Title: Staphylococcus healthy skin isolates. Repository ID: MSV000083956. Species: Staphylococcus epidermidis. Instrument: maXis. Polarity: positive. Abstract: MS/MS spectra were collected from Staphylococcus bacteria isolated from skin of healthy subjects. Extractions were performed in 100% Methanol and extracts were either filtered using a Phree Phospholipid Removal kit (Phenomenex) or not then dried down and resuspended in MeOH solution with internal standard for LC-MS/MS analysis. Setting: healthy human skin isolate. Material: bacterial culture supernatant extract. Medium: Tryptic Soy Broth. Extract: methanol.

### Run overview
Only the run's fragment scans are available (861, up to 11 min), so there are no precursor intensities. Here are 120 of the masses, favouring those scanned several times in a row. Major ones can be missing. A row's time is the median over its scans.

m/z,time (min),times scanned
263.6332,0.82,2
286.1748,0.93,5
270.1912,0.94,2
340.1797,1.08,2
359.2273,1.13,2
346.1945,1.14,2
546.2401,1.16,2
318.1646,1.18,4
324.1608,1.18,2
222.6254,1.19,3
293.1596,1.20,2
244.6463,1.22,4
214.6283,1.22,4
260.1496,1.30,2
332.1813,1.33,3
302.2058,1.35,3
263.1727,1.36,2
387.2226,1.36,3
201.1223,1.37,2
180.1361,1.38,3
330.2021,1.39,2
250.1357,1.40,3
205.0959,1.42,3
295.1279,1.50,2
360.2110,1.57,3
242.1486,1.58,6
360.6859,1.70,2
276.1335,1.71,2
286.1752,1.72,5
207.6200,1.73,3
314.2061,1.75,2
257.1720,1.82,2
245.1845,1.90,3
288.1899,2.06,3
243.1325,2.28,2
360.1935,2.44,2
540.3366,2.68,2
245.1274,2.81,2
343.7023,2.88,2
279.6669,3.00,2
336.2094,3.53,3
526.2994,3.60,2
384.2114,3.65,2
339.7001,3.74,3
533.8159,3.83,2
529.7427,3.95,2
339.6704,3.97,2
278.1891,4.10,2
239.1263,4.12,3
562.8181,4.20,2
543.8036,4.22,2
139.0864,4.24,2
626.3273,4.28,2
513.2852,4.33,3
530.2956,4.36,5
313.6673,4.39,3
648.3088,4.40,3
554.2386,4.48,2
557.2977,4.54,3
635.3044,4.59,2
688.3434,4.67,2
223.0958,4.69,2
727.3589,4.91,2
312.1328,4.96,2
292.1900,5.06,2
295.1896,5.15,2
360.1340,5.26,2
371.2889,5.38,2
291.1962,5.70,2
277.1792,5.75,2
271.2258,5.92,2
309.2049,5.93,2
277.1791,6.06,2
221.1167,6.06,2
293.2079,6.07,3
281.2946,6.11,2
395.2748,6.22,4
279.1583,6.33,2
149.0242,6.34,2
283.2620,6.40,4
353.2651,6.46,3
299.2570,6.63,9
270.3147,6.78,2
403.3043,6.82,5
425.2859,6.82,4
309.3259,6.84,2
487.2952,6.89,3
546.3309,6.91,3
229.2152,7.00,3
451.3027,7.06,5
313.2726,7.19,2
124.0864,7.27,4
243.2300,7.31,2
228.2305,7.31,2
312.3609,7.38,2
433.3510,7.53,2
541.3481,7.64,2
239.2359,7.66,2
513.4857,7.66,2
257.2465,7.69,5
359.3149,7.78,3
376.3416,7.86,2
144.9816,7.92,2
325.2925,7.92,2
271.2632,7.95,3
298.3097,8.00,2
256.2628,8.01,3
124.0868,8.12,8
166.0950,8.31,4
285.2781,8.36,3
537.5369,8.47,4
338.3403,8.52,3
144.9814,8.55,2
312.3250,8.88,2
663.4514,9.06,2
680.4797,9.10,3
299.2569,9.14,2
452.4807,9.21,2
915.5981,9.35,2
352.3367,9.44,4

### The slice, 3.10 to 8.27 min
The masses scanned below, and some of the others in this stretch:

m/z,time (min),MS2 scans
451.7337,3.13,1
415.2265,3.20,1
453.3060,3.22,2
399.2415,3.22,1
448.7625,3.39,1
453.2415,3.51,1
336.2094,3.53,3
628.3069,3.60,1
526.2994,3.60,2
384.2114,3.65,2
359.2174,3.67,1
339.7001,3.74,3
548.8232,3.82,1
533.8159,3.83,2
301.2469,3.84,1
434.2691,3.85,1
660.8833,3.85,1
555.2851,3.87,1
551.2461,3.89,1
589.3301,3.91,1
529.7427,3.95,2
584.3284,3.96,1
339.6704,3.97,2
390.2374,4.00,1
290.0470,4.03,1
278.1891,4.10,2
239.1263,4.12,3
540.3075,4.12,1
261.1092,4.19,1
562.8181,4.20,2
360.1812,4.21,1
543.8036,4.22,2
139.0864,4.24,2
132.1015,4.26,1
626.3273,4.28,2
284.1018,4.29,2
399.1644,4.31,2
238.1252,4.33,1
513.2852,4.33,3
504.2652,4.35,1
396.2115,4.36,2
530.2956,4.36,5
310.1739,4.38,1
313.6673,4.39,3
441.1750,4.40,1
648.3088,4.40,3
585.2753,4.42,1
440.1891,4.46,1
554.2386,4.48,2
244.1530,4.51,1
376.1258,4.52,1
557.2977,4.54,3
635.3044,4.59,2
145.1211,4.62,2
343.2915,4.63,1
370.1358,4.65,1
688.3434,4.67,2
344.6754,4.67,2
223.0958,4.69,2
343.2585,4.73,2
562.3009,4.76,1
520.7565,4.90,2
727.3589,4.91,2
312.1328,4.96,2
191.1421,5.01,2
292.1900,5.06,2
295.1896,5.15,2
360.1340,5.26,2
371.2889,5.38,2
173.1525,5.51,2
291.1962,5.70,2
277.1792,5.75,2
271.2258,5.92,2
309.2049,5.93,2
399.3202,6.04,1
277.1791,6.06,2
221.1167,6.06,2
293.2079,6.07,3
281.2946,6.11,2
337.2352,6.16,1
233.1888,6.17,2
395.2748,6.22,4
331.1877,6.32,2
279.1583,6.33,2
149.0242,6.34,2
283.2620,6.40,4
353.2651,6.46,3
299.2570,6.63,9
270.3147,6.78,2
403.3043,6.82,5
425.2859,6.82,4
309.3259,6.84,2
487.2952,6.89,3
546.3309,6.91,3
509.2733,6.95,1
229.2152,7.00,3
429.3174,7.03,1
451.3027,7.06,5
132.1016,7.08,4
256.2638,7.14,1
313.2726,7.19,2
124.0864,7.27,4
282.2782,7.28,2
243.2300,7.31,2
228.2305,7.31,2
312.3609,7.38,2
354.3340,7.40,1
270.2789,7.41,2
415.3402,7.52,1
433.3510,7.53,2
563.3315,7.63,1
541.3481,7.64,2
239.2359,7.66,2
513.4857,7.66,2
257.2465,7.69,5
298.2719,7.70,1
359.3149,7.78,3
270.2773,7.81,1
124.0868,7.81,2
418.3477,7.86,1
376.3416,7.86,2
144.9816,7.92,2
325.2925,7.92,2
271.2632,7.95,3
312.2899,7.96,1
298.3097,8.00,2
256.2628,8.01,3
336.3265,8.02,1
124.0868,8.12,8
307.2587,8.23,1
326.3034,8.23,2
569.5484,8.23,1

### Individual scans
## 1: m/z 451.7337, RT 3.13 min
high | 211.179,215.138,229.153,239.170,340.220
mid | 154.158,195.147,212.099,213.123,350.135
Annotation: Low-mass fragments fit 154.158 C10H20N+.

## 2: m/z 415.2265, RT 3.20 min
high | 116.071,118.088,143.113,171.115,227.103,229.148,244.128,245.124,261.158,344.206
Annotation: Low-mass fragments fit 118.088 C5H12NO2+, 116.071 C5H10NO2+.

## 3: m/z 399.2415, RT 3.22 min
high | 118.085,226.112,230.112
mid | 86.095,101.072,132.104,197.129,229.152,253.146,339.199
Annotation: Low-mass fragments fit 118.085 C5H12NO2+, 101.072 C4H9N2O+, 86.095 C5H12N+. Commonly read as 86.095 (leucine or isoleucine immonium), though other structures fit.

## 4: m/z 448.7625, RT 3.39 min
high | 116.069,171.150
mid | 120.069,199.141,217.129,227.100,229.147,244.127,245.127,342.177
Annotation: Low-mass fragments fit 116.069 C5H10NO2+.

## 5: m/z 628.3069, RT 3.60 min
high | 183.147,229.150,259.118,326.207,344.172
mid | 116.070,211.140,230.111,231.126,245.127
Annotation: Low-mass fragments fit 116.070 C5H10NO2+.

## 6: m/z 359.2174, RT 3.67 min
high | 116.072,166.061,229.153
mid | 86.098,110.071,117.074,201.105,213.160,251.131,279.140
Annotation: Mass differences fit C6H10O4 to 213.160. Low-mass fragments fit 116.072 C5H10NO2+.

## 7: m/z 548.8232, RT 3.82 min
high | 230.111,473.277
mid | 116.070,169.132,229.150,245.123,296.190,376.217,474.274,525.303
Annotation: Low-mass fragments fit 116.070 C5H10NO2+.

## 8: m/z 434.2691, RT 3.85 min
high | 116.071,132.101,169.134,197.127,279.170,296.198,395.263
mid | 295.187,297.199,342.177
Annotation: Low-mass fragments fit 116.071 C5H10NO2+.

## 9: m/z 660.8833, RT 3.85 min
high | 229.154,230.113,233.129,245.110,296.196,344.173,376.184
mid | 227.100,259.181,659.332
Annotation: No confident match or formula.

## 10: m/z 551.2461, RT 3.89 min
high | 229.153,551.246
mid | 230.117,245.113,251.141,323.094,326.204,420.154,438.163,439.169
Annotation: Unassigned.

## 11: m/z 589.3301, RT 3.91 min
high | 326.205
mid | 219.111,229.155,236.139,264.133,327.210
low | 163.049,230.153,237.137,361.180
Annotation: Peaks explained: 264.133 C13H18N3O3+, 236.139 C12H18N3O2+, 229.155 C11H21N2O3+, 219.111 C12H15N2O2+. Likely formula C29H44N6O7 ([M+H]+, ion C29H45N6O7+). (p = 0.85)

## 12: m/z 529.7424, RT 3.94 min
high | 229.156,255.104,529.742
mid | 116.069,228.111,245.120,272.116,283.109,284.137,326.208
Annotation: Low-mass fragments fit 116.069 C5H10NO2+.

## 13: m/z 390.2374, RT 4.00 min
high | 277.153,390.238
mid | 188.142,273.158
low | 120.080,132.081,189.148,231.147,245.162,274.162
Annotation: Assigned ions: 277.153 C15H21N2O3+, 273.158 C16H21N2O2+, 188.142 C13H18N+, 132.081 C9H10N+, 120.080 C8H10N+. Tentative composition C21H32N3O4+. (p = 0.78)

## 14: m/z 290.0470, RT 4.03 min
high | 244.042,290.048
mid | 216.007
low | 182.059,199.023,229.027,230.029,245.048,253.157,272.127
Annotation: Mass differences fit CH2O2 to 244.042. Likely formula C14H11NO4S ([M+H]+, ion C14H12NO4S+). A better scan would help confirm this. (p = 0.90)

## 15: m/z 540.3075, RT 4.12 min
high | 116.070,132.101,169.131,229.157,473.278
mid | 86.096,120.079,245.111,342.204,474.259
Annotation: Low-mass fragments fit 116.070 C5H10NO2+, 86.096 C5H12N+. Commonly read as 86.096 (leucine or isoleucine immonium), though other structures fit.

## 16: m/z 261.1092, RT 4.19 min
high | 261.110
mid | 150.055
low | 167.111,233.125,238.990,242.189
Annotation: Tentative composition C15H17O4+. A better scan would help confirm this.

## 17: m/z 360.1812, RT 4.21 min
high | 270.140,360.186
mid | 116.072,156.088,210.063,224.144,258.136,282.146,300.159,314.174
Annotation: Mass differences fit CH2O2 to 314.174, C2H4O2 to 300.159. Low-mass fragments fit 116.072 C5H10NO2+.

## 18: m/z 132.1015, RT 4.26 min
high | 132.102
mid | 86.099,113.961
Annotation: The ion is C6H14NO2+. A better scan would help confirm this.

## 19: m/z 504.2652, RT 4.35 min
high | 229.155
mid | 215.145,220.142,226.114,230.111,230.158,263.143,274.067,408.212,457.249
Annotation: Tentative composition C26H38N3O7+. A better scan would help confirm this. (p = 0.73).
Structure candidates for C26H37N3O7 [M+H]+, most likely first:
  CCC(C)C(NC(=O)C1CCCN1C(=O)C(NC(=O)c1ccccc1OC(C)=O)C(C)CC)C(=O)O (0.12)
  none of these (0.88)

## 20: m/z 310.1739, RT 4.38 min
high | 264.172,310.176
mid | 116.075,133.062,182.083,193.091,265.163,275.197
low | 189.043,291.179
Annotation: Tentative composition C15H24N3O4+. The call may need more than this one scan. (p = 0.72)

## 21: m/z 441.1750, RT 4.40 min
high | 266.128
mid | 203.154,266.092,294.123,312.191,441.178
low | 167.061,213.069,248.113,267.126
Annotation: Ranked ion formulas (unconfirmed): C22H25N4O6+ 0.13.

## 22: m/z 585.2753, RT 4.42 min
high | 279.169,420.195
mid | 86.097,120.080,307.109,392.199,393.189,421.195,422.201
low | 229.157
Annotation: Tentatively CSCCC(NC=O)C(=O)NC(CC(C)C)C(=O)NC(Cc1ccccc1)C(=O)NC(Cc1ccccc1)C(=O)O or a related isomer (C30H40N4O6S, [M+H]+). A better scan would help confirm this. (p = 0.65)

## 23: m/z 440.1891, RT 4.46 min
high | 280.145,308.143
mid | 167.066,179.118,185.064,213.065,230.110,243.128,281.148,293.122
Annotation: Likely formula C22H25N5O5 ([M+H]+, ion C22H26N5O5+). A better scan would help confirm this. (p = 0.74).
Structure candidates for C22H25N5O5 [M+H]+, most likely first:
  CC(C)CC(NC(=O)c1cc2c(cn1)[nH]c1ccccc12)C(=O)NC(CC(N)=O)C(=O)O (in silico) (0.13)
  none of these (0.87)

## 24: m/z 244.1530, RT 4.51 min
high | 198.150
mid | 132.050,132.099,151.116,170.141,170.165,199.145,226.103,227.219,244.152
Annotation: Mass differences fit CH2O2 to 198.150. Tentative composition C12H22NO4+.

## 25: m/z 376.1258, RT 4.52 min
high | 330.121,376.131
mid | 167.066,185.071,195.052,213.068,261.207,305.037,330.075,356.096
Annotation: Mass differences fit CH2O2 to 330.121.

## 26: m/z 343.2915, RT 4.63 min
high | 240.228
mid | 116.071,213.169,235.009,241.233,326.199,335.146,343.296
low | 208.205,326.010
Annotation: Tentative composition C19H39N2O3+. A better scan would help confirm this. Much of the strong signal is not assigned to this ion.

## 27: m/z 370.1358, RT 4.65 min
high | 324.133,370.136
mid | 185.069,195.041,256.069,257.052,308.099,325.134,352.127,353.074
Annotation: Mass differences fit H2O to 352.127, CH2O2 to 324.133. Peaks explained: 352.127 C17H17F3N3O2+, 324.133 C16H17F3N3O+, 308.099 C15H13F3N3O+, 185.069 C11H9N2O+. Tentative composition C17H19F3N3O3+. (p = 0.55)

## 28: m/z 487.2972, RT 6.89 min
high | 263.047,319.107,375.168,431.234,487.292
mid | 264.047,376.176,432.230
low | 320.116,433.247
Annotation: Mass differences fit C4H8 to 431.234. Fragments: 431.234 C25H36O4P+, 375.168 C21H28O4P+, 319.107 C17H20O4P+. Tentatively CC(C)(C)c1cc2c(c(C(C)(C)C)c1)OP(=O)(O)Oc1c(cc(C(C)(C)C)cc1C(C)(C)C)C2 (C29H43O4P, [M+H]+). (p = 0.54).
Structure candidates for C29H43O4P [M+H]+, most likely first:
  CC(C)(C)c1cc2c(c(C(C)(C)C)c1)OP(=O)(O)Oc1c(cc(C(C)(C)C)cc1C(C)(C)C)C2 (0.54)
  COP1(=O)Oc2c(cc(C(C)(C)C)cc2C(C)(C)C)-c2cc(C(C)(C)C)cc(C(C)(C)C)c2O1 (0.03)
  CC(C)(C)c1cc(C(C)(C)C)c2cc1Cc1cc(c(C(C)(C)C)cc1C(C)(C)C)OP(=O)(O)O2 (0.03)
  none of these (0.40)

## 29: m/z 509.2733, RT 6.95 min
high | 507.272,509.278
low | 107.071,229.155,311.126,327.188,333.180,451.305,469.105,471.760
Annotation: Appears at about the same time as scan 28, and together they fit one molecule, C29H43O4P, as [M+H]+ there and [M+Na]+ here. That would make the ion C29H43NaO4P+.

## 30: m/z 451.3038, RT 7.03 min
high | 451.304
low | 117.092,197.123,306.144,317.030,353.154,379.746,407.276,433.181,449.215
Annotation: Tentative composition C24H44NaO6+. Another ion of the same compound would help confirm this.

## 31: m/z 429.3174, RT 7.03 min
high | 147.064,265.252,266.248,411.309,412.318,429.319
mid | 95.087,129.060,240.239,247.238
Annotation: Mass differences fit H2O to 411.309. Tentative composition C24H45O6+. A better scan would help confirm this.

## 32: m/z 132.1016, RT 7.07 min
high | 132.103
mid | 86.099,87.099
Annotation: Tentative composition C6H14NO2+. A better scan would help confirm this.

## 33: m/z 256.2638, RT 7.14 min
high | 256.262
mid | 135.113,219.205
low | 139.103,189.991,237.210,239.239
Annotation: Mass differences fit NH3 to 239.239. Tentative composition C16H34NO+. A better scan would help confirm this.

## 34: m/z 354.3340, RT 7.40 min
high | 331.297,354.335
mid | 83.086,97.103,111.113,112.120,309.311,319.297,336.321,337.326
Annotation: Mass differences fit H2O + NH3 to 319.297, CH3NO to 309.311. Tentative composition C22H44NO2+. A better scan would help confirm this. Much of the strong signal is not assigned to this ion.

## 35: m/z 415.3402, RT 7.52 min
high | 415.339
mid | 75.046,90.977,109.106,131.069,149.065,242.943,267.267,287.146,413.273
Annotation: Tentative composition C24H47O5+. Another ion of the same compound would help confirm this.

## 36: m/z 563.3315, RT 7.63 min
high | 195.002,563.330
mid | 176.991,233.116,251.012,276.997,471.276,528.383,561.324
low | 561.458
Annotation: A weak lead: LPG 20:0, C26H53O9P, [M+Na]+. Another ion of the same compound would help confirm this. (p = 0.54)

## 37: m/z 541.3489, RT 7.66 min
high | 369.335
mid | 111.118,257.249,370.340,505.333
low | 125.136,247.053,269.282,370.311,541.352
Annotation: Elutes with scan 36, and the two masses fit one molecule, C26H53O9P, as [M+Na]+ there and [M+H]+ here. Mass differences fit 2 H2O to 505.333. Assigned ions: 369.335 C23H45O3+, 257.249 C16H33O2+. A weak lead: LPG 20:0, C26H53O9P, [M+H]+. (p = 0.60)

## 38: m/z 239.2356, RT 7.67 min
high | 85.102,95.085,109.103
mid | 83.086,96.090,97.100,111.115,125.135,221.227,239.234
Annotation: Mass differences fit H2O to 221.227. Fragments: 95.085 C7H11+, 85.102 C6H13+. The ion is C16H31O+. (p = 1.00) Class: Fatty Acyls. Possibly formed in the source.

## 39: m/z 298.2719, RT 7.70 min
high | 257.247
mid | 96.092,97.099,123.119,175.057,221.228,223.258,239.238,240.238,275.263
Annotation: Assigned product ions: 257.247 C16H33O2+, 239.238 C16H31O+, 221.228 C16H29+. Tentative composition C18H36NO2+. (p = 0.80)

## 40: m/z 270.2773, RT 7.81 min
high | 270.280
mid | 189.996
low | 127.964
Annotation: Tentative composition C17H36NO+. A better scan would help confirm this.

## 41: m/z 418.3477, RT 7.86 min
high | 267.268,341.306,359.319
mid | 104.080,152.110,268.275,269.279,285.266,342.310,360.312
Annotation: Low-mass fragments fit 104.080 C3H10N3O+. Ranked ion formulas (unconfirmed): C23H48NO5+ 0.10.

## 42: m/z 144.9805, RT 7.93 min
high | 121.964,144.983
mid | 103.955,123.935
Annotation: Reads as iron adduct ion (FeC3H7NO2+). A better scan would help confirm this. (p = 0.93)

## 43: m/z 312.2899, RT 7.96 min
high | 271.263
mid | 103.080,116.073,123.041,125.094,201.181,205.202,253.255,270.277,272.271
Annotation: Mass differences fit C2H2O to 270.277. Peaks explained: 271.263 C17H35O2+, 270.277 C17H36NO+. Tentative composition C19H38NO2+. (p = 0.76)

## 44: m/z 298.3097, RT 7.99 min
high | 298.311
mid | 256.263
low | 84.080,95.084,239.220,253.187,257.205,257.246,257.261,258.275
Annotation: Mass differences fit C3H6 to 256.263. Assigned ions: 256.263 C16H34NO+, 95.084 C7H11+, 84.080 C5H10N+. Likely formula C19H39NO ([M+H]+, ion C19H40NO+).

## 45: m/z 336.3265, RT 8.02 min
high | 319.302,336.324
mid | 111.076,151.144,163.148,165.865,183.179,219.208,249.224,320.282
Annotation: Mass differences fit NH3 to 319.302. Tentative composition C22H42NO+. A better scan would help confirm this.

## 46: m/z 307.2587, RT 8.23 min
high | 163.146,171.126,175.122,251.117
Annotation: Tentative composition C18H36NaO2+. Another ion of the same compound would help confirm this.

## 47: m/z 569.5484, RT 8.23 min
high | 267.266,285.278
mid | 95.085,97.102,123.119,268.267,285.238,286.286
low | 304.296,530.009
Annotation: Tentative composition C36H73O4+. A better scan would help confirm this. (p = 0.81)

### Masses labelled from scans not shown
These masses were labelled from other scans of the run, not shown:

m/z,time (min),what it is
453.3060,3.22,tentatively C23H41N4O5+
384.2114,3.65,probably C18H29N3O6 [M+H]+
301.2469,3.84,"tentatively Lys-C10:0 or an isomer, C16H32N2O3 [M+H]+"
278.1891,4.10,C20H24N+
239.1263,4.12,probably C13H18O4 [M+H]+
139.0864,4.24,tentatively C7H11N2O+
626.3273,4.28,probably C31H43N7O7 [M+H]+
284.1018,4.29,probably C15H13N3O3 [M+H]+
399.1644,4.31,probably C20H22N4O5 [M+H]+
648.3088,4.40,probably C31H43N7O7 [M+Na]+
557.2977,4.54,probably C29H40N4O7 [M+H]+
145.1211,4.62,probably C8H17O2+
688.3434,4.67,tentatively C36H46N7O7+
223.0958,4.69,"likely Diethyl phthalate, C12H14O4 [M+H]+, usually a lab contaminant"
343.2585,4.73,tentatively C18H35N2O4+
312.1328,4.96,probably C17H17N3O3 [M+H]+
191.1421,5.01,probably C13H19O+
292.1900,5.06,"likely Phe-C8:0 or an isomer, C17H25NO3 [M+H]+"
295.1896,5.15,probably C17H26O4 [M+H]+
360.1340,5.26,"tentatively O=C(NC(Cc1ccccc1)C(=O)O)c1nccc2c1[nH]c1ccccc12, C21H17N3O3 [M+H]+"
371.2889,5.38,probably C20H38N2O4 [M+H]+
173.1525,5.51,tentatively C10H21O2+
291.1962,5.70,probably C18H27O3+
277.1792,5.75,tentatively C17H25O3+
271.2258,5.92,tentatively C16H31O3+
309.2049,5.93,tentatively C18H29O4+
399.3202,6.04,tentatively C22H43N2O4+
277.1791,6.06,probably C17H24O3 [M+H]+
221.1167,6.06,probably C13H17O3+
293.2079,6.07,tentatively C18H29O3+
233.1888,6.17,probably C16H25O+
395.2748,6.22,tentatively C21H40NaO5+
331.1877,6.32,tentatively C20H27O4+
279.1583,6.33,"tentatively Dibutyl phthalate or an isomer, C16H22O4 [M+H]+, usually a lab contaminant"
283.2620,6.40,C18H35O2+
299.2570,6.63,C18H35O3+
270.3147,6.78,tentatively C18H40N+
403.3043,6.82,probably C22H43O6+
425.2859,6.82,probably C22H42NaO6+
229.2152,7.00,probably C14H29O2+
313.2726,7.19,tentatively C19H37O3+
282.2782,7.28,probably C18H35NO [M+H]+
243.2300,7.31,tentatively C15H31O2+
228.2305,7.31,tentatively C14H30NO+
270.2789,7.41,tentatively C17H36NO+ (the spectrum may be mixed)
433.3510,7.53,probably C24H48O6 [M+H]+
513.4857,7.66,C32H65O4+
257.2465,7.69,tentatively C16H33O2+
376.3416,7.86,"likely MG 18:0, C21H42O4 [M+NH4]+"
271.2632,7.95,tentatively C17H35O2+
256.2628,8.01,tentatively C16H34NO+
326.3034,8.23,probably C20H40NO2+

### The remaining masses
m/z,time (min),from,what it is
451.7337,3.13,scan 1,unknown
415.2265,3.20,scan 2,unknown
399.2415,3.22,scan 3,unknown
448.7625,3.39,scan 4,unknown
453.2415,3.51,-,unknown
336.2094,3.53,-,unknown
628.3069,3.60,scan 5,unknown
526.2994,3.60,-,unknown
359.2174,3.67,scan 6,unknown
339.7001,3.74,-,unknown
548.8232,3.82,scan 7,unknown
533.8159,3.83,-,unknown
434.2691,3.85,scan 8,unknown
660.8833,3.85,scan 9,unknown
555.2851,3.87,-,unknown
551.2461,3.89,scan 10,unknown
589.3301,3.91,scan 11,probably C29H44N6O7 [M+H]+
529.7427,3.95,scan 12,unknown
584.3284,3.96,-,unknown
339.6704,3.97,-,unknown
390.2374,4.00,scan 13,tentatively C21H32N3O4+
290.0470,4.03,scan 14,probably C14H11NO4S [M+H]+
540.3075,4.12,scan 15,unknown
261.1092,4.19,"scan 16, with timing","tentatively C15H17O4+, though it may just be [M+Na]+ of the molecule that gives 239.1263 (C13H18O4)"
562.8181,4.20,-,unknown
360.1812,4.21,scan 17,unknown
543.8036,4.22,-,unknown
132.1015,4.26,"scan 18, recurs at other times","probably C6H14NO2+ (perhaps background, or a peak's tail)"
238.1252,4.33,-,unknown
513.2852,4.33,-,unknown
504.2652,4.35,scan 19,tentatively C26H38N3O7+
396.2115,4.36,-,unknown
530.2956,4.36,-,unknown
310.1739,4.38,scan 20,tentatively C15H24N3O4+
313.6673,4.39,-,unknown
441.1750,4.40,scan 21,unknown
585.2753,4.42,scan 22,"tentatively CSCCC(NC=O)C(=O)NC(CC(C)C)C(=O)NC(Cc1ccccc1)C(=O)NC(Cc1ccccc1)C(=O)O or an isomer, C30H40N4O6S [M+H]+"
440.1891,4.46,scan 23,probably C22H25N5O5 [M+H]+
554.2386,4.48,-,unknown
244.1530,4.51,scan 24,tentatively C12H22NO4+
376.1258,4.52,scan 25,unknown
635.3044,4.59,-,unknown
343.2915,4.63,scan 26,tentatively C19H39N2O3+ (the spectrum may be mixed)
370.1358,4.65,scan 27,tentatively C17H19F3N3O3+
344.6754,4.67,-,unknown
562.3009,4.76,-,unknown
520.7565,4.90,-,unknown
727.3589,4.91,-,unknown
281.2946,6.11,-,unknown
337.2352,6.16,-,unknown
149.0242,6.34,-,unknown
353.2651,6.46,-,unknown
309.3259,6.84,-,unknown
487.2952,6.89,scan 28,"tentatively CC(C)(C)c1cc2c(c(C(C)(C)C)c1)OP(=O)(O)Oc1c(cc(C(C)(C)C)cc1C(C)(C)C)C2, C29H43O4P [M+H]+, usually a lab contaminant"
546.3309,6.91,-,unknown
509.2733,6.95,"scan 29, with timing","probably [M+Na]+ of the molecule that gives 487.2952 (C29H43O4P), usually a lab contaminant"
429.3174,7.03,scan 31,tentatively C24H45O6+
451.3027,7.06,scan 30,tentatively C24H44NaO6+
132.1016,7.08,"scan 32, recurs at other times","tentatively C6H14NO2+ (perhaps background, or a peak's tail)"
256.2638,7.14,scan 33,tentatively C16H34NO+
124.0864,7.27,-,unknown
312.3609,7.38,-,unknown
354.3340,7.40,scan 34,tentatively C22H44NO2+ (the spectrum may be mixed)
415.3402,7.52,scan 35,tentatively C24H47O5+
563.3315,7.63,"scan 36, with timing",probably [M+Na]+ of the molecule that gives 541.3481 (tentatively LPG 20:0)
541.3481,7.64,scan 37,"tentatively LPG 20:0, C26H53O9P [M+H]+"
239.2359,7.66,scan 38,C16H31O+
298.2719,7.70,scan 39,tentatively C18H36NO2+
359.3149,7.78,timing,probably [M+H]+ of the molecule that gives 376.3416 (likely MG 18:0)
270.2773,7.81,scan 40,tentatively C17H36NO+
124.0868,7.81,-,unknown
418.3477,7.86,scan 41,unknown
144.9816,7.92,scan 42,probably an iron adduct ion
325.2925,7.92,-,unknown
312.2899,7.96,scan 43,tentatively C19H38NO2+
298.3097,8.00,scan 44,probably C19H39NO [M+H]+
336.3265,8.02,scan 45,tentatively C22H42NO+
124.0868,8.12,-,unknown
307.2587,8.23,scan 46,tentatively C18H36NaO2+
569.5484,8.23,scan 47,tentatively C36H73O4+

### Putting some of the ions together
- At 6.89 min, 2 masses probably come from one molecule, tentatively CC(C)(C)c1cc2c(c(C(C)(C)C)c1)OP(=O)(O)Oc1c(cc(C(C)(C)C)cc1C(C)(C)C)C2 (C29H43O4P), usually a lab contaminant: 487.2952 [M+H]+ and 509.2733 [M+Na]+.
- At 7.64 min, 2 masses probably come from one molecule, tentatively LPG 20:0 (C26H53O9P): 541.3481 [M+H]+ and 563.3315 [M+Na]+.
- At 7.86 min, 2 masses probably come from one molecule, likely MG 18:0 (C21H42O4): 376.3416 [M+NH4]+ and 359.3149 [M+H]+.